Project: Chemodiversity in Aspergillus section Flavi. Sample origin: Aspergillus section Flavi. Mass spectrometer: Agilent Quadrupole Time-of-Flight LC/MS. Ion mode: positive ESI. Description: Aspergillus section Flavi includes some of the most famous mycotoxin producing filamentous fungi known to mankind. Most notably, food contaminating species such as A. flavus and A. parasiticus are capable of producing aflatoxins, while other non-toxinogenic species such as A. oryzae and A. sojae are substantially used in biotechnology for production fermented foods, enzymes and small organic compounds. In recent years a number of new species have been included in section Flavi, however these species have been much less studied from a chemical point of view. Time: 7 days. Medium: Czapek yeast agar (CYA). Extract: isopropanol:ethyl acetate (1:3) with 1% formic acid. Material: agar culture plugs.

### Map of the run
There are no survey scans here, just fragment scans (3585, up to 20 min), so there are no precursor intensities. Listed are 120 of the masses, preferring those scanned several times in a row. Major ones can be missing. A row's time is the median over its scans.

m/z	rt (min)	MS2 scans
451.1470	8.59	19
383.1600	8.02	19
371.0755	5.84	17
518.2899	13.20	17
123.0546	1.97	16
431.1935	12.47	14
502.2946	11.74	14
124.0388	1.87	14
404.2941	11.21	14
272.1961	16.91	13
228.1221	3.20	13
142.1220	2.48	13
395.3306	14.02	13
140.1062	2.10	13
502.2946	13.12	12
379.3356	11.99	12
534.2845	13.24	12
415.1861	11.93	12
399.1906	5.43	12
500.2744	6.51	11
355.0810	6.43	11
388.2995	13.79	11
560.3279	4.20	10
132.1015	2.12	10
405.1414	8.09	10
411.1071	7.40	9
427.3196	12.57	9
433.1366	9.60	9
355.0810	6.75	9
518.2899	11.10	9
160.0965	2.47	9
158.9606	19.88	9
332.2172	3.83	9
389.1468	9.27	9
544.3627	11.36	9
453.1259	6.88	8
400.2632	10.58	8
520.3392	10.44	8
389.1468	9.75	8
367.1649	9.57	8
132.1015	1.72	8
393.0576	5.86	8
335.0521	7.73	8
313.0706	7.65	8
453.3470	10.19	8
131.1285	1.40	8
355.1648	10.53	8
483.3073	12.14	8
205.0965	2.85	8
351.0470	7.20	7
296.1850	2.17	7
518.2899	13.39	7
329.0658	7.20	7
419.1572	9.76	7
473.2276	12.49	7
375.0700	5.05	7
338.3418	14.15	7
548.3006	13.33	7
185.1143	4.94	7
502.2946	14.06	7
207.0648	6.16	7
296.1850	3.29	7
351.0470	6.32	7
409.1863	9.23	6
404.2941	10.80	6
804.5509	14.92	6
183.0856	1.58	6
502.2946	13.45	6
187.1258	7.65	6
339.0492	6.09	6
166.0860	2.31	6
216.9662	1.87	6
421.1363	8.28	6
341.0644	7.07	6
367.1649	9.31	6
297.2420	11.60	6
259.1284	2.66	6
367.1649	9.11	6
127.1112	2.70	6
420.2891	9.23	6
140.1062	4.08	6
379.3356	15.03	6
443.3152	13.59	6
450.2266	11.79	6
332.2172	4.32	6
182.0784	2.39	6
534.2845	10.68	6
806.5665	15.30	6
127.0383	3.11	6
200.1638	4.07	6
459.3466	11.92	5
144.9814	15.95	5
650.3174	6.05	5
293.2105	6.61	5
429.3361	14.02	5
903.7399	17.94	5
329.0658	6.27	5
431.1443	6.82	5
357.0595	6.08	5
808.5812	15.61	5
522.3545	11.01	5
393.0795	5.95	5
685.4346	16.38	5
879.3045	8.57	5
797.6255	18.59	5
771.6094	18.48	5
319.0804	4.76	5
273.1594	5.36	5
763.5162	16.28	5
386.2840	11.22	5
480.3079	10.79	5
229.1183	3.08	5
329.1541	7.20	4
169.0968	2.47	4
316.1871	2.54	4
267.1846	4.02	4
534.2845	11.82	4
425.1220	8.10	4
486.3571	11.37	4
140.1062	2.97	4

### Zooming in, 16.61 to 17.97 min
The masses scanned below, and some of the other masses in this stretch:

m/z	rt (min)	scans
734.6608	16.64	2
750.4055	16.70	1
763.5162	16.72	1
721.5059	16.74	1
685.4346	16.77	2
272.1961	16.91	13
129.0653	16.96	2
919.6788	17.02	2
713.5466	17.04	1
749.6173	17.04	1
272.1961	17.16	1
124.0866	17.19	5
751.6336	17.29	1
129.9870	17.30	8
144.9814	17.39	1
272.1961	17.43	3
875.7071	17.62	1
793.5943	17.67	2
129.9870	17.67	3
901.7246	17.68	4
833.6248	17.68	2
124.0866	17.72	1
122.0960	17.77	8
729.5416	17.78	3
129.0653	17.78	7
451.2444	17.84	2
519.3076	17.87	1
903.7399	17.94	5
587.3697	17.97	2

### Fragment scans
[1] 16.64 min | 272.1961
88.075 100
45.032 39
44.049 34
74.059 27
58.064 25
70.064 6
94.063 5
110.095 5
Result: Tentative composition C13H26N3O3+. This scan alone may not settle the call.
Assigned peaks: m/z 44.049 C2H6N+; m/z 70.064 C4H8N+; m/z 74.059 C3H8NO+; m/z 88.075 C4H10NO+; m/z 110.095 C7H12N+

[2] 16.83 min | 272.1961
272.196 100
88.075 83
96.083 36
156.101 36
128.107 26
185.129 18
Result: Tentative composition C13H26N3O3+. This scan alone may not settle the call.
Assigned peaks: m/z 88.075 C4H10NO+; m/z 128.107 C7H14NO+; m/z 156.101 C8H14NO2+; m/z 185.129 C9H17N2O2+ (C4H9NO lost); m/z 272.196 C13H26N3O3+ precursor

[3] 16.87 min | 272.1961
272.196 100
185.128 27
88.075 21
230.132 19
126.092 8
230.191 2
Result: Tentative composition C13H26N3O3+. This scan alone may not settle the call.
Assigned peaks: m/z 88.075 C4H10NO+; m/z 126.092 C7H12NO+; m/z 185.128 C9H17N2O2+ (C4H9NO lost); m/z 272.196 C13H26N3O3+ precursor

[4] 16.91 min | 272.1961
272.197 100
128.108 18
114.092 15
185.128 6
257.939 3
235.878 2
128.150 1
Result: Likely formula C13H25N3O3 ([M+H]+, ion C13H26N3O3+).
Assigned peaks: m/z 114.092 C6H12NO+; m/z 128.108 C7H14NO+; m/z 185.128 C9H17N2O2+ (C4H9NO lost); m/z 272.197 C13H26N3O3+ precursor

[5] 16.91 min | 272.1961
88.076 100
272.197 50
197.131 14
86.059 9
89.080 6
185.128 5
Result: Tentative composition C13H26N3O3+. This scan alone may not settle the call.
Assigned peaks: m/z 86.059 C4H8NO+; m/z 88.076 C4H10NO+; m/z 185.128 C9H17N2O2+ (C4H9NO lost); m/z 272.197 C13H26N3O3+ precursor

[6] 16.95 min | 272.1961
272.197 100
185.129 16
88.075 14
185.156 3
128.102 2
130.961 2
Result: Tentative composition C13H26N3O3+. This scan alone may not settle the call.

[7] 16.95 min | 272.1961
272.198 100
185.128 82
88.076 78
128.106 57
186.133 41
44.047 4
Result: Tentative composition C13H26N3O3+. This scan alone may not settle the call.
Assigned peaks: m/z 88.076 C4H10NO+; m/z 128.106 C7H14NO+; m/z 185.128 C9H17N2O2+ (C4H9NO lost); m/z 272.198 C13H26N3O3+ precursor

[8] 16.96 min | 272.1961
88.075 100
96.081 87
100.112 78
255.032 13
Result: Tentative composition C13H26N3O3+. This scan alone may not settle the call.
Assigned peaks: m/z 88.075 C4H10NO+; m/z 96.081 C6H10N+; m/z 100.112 C6H14N+

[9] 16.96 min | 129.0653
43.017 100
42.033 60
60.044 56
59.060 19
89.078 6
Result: Composition C5H9N2O2+; not identified further. This scan alone may not settle the call.
Assigned peaks: m/z 42.033 C2H4N+ (C3H5NO2 lost); m/z 43.017 C2H3O+ (C3H6N2O lost); m/z 59.060 C2H7N2+ (C3H2O2 lost); m/z 60.044 C2H6NO+ (C3H3NO lost)

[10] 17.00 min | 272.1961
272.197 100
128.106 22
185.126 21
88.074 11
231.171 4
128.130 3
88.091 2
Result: Tentative composition C13H26N3O3+. This scan alone may not settle the call.
Assigned peaks: m/z 88.074 C4H10NO+; m/z 128.106 C7H14NO+; m/z 231.171 C11H23N2O3+ (C2H3N lost); m/z 272.197 C13H26N3O3+ precursor

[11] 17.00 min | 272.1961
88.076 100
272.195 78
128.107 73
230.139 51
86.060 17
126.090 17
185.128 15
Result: Likely formula C13H25N3O3 ([M+H]+, ion C13H26N3O3+). This scan alone may not settle the call.
Assigned peaks: m/z 86.060 C4H8NO+; m/z 88.076 C4H10NO+; m/z 128.107 C7H14NO+; m/z 185.128 C9H17N2O2+ (C4H9NO lost); m/z 272.195 C13H26N3O3+ precursor

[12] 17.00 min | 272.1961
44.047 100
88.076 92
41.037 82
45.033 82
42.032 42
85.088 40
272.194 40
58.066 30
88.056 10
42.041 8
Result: Tentative composition C13H26N3O3+. This scan alone may not settle the call.
Assigned peaks: m/z 41.037 C3H5+; m/z 45.033 C2H5O+; m/z 58.066 C3H8N+; m/z 88.076 C4H10NO+; m/z 272.194 C13H26N3O3+ precursor

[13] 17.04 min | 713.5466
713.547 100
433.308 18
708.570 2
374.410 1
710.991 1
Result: Ranked ion formulas (unconfirmed): C41H78O7P+, score 0.16. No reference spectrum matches.

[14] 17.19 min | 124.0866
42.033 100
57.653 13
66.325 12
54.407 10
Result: Likely formula C6H9N3 ([M+H]+, ion C6H10N3+). This scan alone may not settle the call.
Candidates for C6H9N3 [M+H]+, with the chance of each: 2-amino-4,6-dimethylpyrimidine, Cc1cc(C)nc(N)n1 (29%); 2,5-dimethylpyrimidin-4-amine, Cc1ncc(C)c(N)n1 (13%); none of these (58%)
Assigned peaks: m/z 42.033 C2H4N+ (C4H6N2 lost)

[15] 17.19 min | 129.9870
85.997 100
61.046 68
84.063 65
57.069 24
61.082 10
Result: Neutral losses: CO2 to 85.997. No formula scored well. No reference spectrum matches.

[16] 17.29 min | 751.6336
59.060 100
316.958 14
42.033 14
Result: By mass alone: 59.060 C2H7N2+, 42.033 C2H4N+. Ranked ion formulas (unconfirmed): C41H88N2O7P+, score 0.12. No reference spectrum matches.

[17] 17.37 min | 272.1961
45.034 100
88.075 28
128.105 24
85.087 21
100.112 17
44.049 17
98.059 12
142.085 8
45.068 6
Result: By mass alone: 100.112 C6H14N+, 88.075 C4H10NO+, 45.034 C2H5O+, 44.049 C2H6N+. Ranked ion formulas (unconfirmed): C13H26N3O3+, score 0.50. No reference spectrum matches.

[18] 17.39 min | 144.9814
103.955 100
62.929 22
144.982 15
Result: Reads as inorganic or metal-containing ion.

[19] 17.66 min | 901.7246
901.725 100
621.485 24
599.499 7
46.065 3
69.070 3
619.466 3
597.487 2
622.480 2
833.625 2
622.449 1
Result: Tentative composition C59H97O6+.
Assigned peaks: m/z 69.070 C5H9+; m/z 597.487 C39H65O4+; m/z 599.499 C39H67O4+; m/z 619.466 C41H63O4+; m/z 621.485 C41H65O4+; m/z 901.725 C59H97O6+ precursor

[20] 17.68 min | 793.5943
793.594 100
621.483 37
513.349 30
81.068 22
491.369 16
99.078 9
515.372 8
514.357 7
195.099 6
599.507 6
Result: Tentative composition C48H82NaO7+. This scan alone may not settle the call.

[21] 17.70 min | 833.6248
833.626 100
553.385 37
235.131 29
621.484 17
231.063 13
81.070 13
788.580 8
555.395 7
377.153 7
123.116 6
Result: Tentative composition C51H86NaO7+. This scan alone may not settle the call.
Candidates for C51H86O7 [M+Na]+, with the chance of each: CCC=CCC1C(O)CCC1CC(=O)OCC(COC(=O)CCCCCCCC=CCC=CCCCCC)OC(=O)CCCCCCCC=CCC=CCCCCC (16%); CCC=CCC1C(O)CCC1CC(=O)OC(COC(=O)CCCCCCCC=CCC=CCCCCC)COC(=O)CCCCCCCC=CCC=CCCCCC (6%); none of these (78%)
Assigned peaks: m/z 81.070 C6H9+; m/z 123.116 C9H15+; m/z 833.626 C51H86NaO7+ precursor

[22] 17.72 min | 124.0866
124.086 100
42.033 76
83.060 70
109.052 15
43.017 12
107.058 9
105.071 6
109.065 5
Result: Composition C6H10N3+; not identified further.
Assigned peaks: m/z 42.033 C2H4N+ (C4H6N2 lost); m/z 83.060 C4H7N2+ (C2H3N lost); m/z 124.086 C6H10N3+ precursor

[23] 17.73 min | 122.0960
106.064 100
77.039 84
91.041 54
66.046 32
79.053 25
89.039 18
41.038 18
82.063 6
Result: Likely formula C8H11N ([M+H]+, ion C8H12N+). Class: Pyridines and derivatives.
Candidates for C8H11N [M+H]+, with the chance of each: 2,4,6-Trimethylpyridine, Cc1cc(C)nc(C)c1 (24%); 2,3,6-trimethylpyridine, Cc1ccc(C)c(C)n1 (6%); none of these (70%)
Assigned peaks: m/z 41.038 C3H5+ (C5H7N lost); m/z 77.039 C6H5+ (C2H7N lost); m/z 106.064 C7H8N+ (CH4 lost)

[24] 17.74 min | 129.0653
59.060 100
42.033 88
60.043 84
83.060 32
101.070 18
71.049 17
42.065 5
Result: Composition C5H9N2O2+; not identified further.
Assigned peaks: m/z 42.033 C2H4N+ (C3H5NO2 lost); m/z 59.060 C2H7N2+ (C3H2O2 lost); m/z 60.043 C2H6NO+ (C3H3NO lost); m/z 71.049 C4H7O+ (CH2N2O lost); m/z 83.060 C4H7N2+ (CH2O2 lost); m/z 101.070 C4H9N2O+ (CO lost)

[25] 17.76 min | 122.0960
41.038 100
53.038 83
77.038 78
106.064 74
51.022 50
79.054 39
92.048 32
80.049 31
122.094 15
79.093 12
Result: Composition C8H12N+; not identified further. Class: Pyridines and derivatives.
Assigned peaks: m/z 41.038 C3H5+ (C5H7N lost); m/z 51.022 C4H3+ (C4H9N lost); m/z 53.038 C4H5+ (C4H7N lost); m/z 77.038 C6H5+ (C2H7N lost); m/z 79.054 C6H7+ (C2H5N lost); m/z 80.049 C5H6N+ (C3H6 lost); m/z 106.064 C7H8N+ (CH4 lost)

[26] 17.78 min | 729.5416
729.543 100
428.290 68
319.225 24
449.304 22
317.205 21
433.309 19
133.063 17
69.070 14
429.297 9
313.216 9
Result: By mass alone: 69.070 C5H9+. No formula scored well. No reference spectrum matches.

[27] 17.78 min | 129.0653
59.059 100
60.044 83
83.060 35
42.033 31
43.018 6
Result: Composition C5H9N2O2+; not identified further.
Assigned peaks: m/z 42.033 C2H4N+ (C3H5NO2 lost); m/z 43.018 C2H3O+ (C3H6N2O lost); m/z 59.059 C2H7N2+ (C3H2O2 lost); m/z 60.044 C2H6NO+ (C3H3NO lost); m/z 83.060 C4H7N2+ (CH2O2 lost)

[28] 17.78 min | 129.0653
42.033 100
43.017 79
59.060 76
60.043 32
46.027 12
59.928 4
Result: Composition C5H9N2O2+; not identified further.
Assigned peaks: m/z 42.033 C2H4N+ (C3H5NO2 lost); m/z 43.017 C2H3O+ (C3H6N2O lost); m/z 59.060 C2H7N2+ (C3H2O2 lost); m/z 60.043 C2H6NO+ (C3H3NO lost)

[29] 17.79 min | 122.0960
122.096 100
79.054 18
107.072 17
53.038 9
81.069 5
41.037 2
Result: Likely formula C8H11N ([M+H]+, ion C8H12N+). Class: Pyridines and derivatives.
Candidates for C8H11N [M+H]+, with the chance of each: 2,4,6-Trimethylpyridine, Cc1cc(C)nc(C)c1 (24%); 2,3,6-trimethylpyridine, Cc1ccc(C)c(C)n1 (11%); none of these (65%)
Assigned peaks: m/z 41.037 C3H5+ (C5H7N lost); m/z 53.038 C4H5+ (C4H7N lost); m/z 79.054 C6H7+ (C2H5N lost); m/z 81.069 C6H9+ (C2H3N lost); m/z 107.072 C7H9N+•; m/z 122.096 C8H12N+ precursor

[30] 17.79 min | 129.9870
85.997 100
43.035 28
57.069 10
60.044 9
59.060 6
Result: Neutral losses: CO2 to 85.997. No formula scored well. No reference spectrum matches.

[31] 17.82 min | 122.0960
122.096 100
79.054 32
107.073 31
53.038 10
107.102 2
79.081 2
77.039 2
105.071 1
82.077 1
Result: Likely formula C8H11N ([M+H]+, ion C8H12N+). Class: Pyridines and derivatives.
Candidates for C8H11N [M+H]+, with the chance of each: 2,4,6-Trimethylpyridine, Cc1cc(C)nc(C)c1 (48%); 2,3,6-trimethylpyridine, Cc1ccc(C)c(C)n1 (6%); none of these (46%)
Assigned peaks: m/z 53.038 C4H5+ (C4H7N lost); m/z 77.039 C6H5+ (C2H7N lost); m/z 79.054 C6H7+ (C2H5N lost); m/z 107.073 C7H9N+•; m/z 122.096 C8H12N+ precursor

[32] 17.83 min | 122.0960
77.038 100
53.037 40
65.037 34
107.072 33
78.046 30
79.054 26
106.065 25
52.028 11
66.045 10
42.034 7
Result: Likely formula C8H11N ([M+H]+, ion C8H12N+). Class: Pyridines and derivatives.
Candidates for C8H11N [M+H]+, with the chance of each: 2,4,6-Trimethylpyridine, Cc1cc(C)nc(C)c1 (7%); 2,3,6-trimethylpyridine, Cc1ccc(C)c(C)n1 (4%); none of these (89%)
Assigned peaks: m/z 42.034 C2H4N+ (C6H8 lost); m/z 77.038 C6H5+ (C2H7N lost); m/z 78.046 C6H6+•; m/z 79.054 C6H7+ (C2H5N lost); m/z 106.065 C7H8N+ (CH4 lost); m/z 107.072 C7H9N+•

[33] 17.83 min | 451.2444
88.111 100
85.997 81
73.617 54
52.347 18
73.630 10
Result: Tentative composition C26H36NaO5+. This scan alone may not settle the call. Much of the strong signal is not assigned to this ion.

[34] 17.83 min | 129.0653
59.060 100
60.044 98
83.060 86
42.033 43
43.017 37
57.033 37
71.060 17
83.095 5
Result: Composition C5H9N2O2+; not identified further.
Assigned peaks: m/z 42.033 C2H4N+ (C3H5NO2 lost); m/z 43.017 C2H3O+ (C3H6N2O lost); m/z 57.033 C3H5O+ (C2H4N2O lost); m/z 59.060 C2H7N2+ (C3H2O2 lost); m/z 60.044 C2H6NO+ (C3H3NO lost); m/z 71.060 C3H7N2+ (C2H2O2 lost); m/z 83.060 C4H7N2+ (CH2O2 lost)

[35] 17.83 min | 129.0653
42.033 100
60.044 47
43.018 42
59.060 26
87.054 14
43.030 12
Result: Composition C5H9N2O2+; not identified further.
Assigned peaks: m/z 42.033 C2H4N+ (C3H5NO2 lost); m/z 43.018 C2H3O+ (C3H6N2O lost); m/z 59.060 C2H7N2+ (C3H2O2 lost); m/z 60.044 C2H6NO+ (C3H3NO lost)

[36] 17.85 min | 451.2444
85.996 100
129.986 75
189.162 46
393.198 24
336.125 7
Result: Tentative composition C26H36NaO5+. This scan alone may not settle the call.
Candidates for C26H36O5 [M+Na]+, with the chance of each: Dicirenone, CC(C)OC(=O)C1CC2=CC(=O)CCC2(C)C2CCC3(C)C(CCC34CCC(=O)O4)C12 (13%); none of these (87%)

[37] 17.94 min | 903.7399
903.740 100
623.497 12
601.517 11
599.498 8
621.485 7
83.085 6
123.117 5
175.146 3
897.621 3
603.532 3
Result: Tentative composition C59H99O6+.
Assigned peaks: m/z 83.085 C6H11+; m/z 123.117 C9H15+; m/z 599.498 C39H67O4+; m/z 601.517 C39H69O4+; m/z 603.532 C39H71O4+; m/z 621.485 C41H65O4+; m/z 623.497 C41H67O4+; m/z 903.740 C59H99O6+ precursor

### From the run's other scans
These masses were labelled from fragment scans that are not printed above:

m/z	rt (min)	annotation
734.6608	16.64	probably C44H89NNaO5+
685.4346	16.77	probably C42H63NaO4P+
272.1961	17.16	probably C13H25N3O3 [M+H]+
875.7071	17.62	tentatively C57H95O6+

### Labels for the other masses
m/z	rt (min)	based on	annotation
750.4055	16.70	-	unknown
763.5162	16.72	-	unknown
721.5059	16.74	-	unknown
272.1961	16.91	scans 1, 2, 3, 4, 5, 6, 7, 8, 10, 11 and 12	probably C13H25N3O3 [M+H]+
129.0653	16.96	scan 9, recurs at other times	probably C5H9N2O2+ (perhaps background, or a peak's tail)
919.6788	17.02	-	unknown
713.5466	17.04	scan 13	unknown
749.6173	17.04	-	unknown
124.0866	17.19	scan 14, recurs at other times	probably C6H9N3 [M+H]+ (perhaps background, or a peak's tail)
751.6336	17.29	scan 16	unknown
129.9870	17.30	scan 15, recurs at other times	unknown (perhaps background, or a peak's tail)
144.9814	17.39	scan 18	probably an inorganic or metal-containing ion
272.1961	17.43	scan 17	unknown
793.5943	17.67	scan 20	tentatively C48H82NaO7+
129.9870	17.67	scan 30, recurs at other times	unknown (perhaps background, or a peak's tail)
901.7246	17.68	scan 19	tentatively C59H97O6+
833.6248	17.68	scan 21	tentatively C51H86NaO7+
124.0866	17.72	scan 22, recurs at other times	C6H10N3+ (perhaps background, or a peak's tail)
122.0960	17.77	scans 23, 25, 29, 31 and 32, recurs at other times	probably C8H11N [M+H]+ (perhaps background, or a peak's tail)
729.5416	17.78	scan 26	unknown
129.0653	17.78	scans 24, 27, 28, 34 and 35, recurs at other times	C5H9N2O2+ (perhaps background, or a peak's tail)
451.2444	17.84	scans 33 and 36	tentatively C26H36NaO5+ (the spectrum may be mixed)
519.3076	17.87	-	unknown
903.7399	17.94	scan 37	tentatively C59H99O6+
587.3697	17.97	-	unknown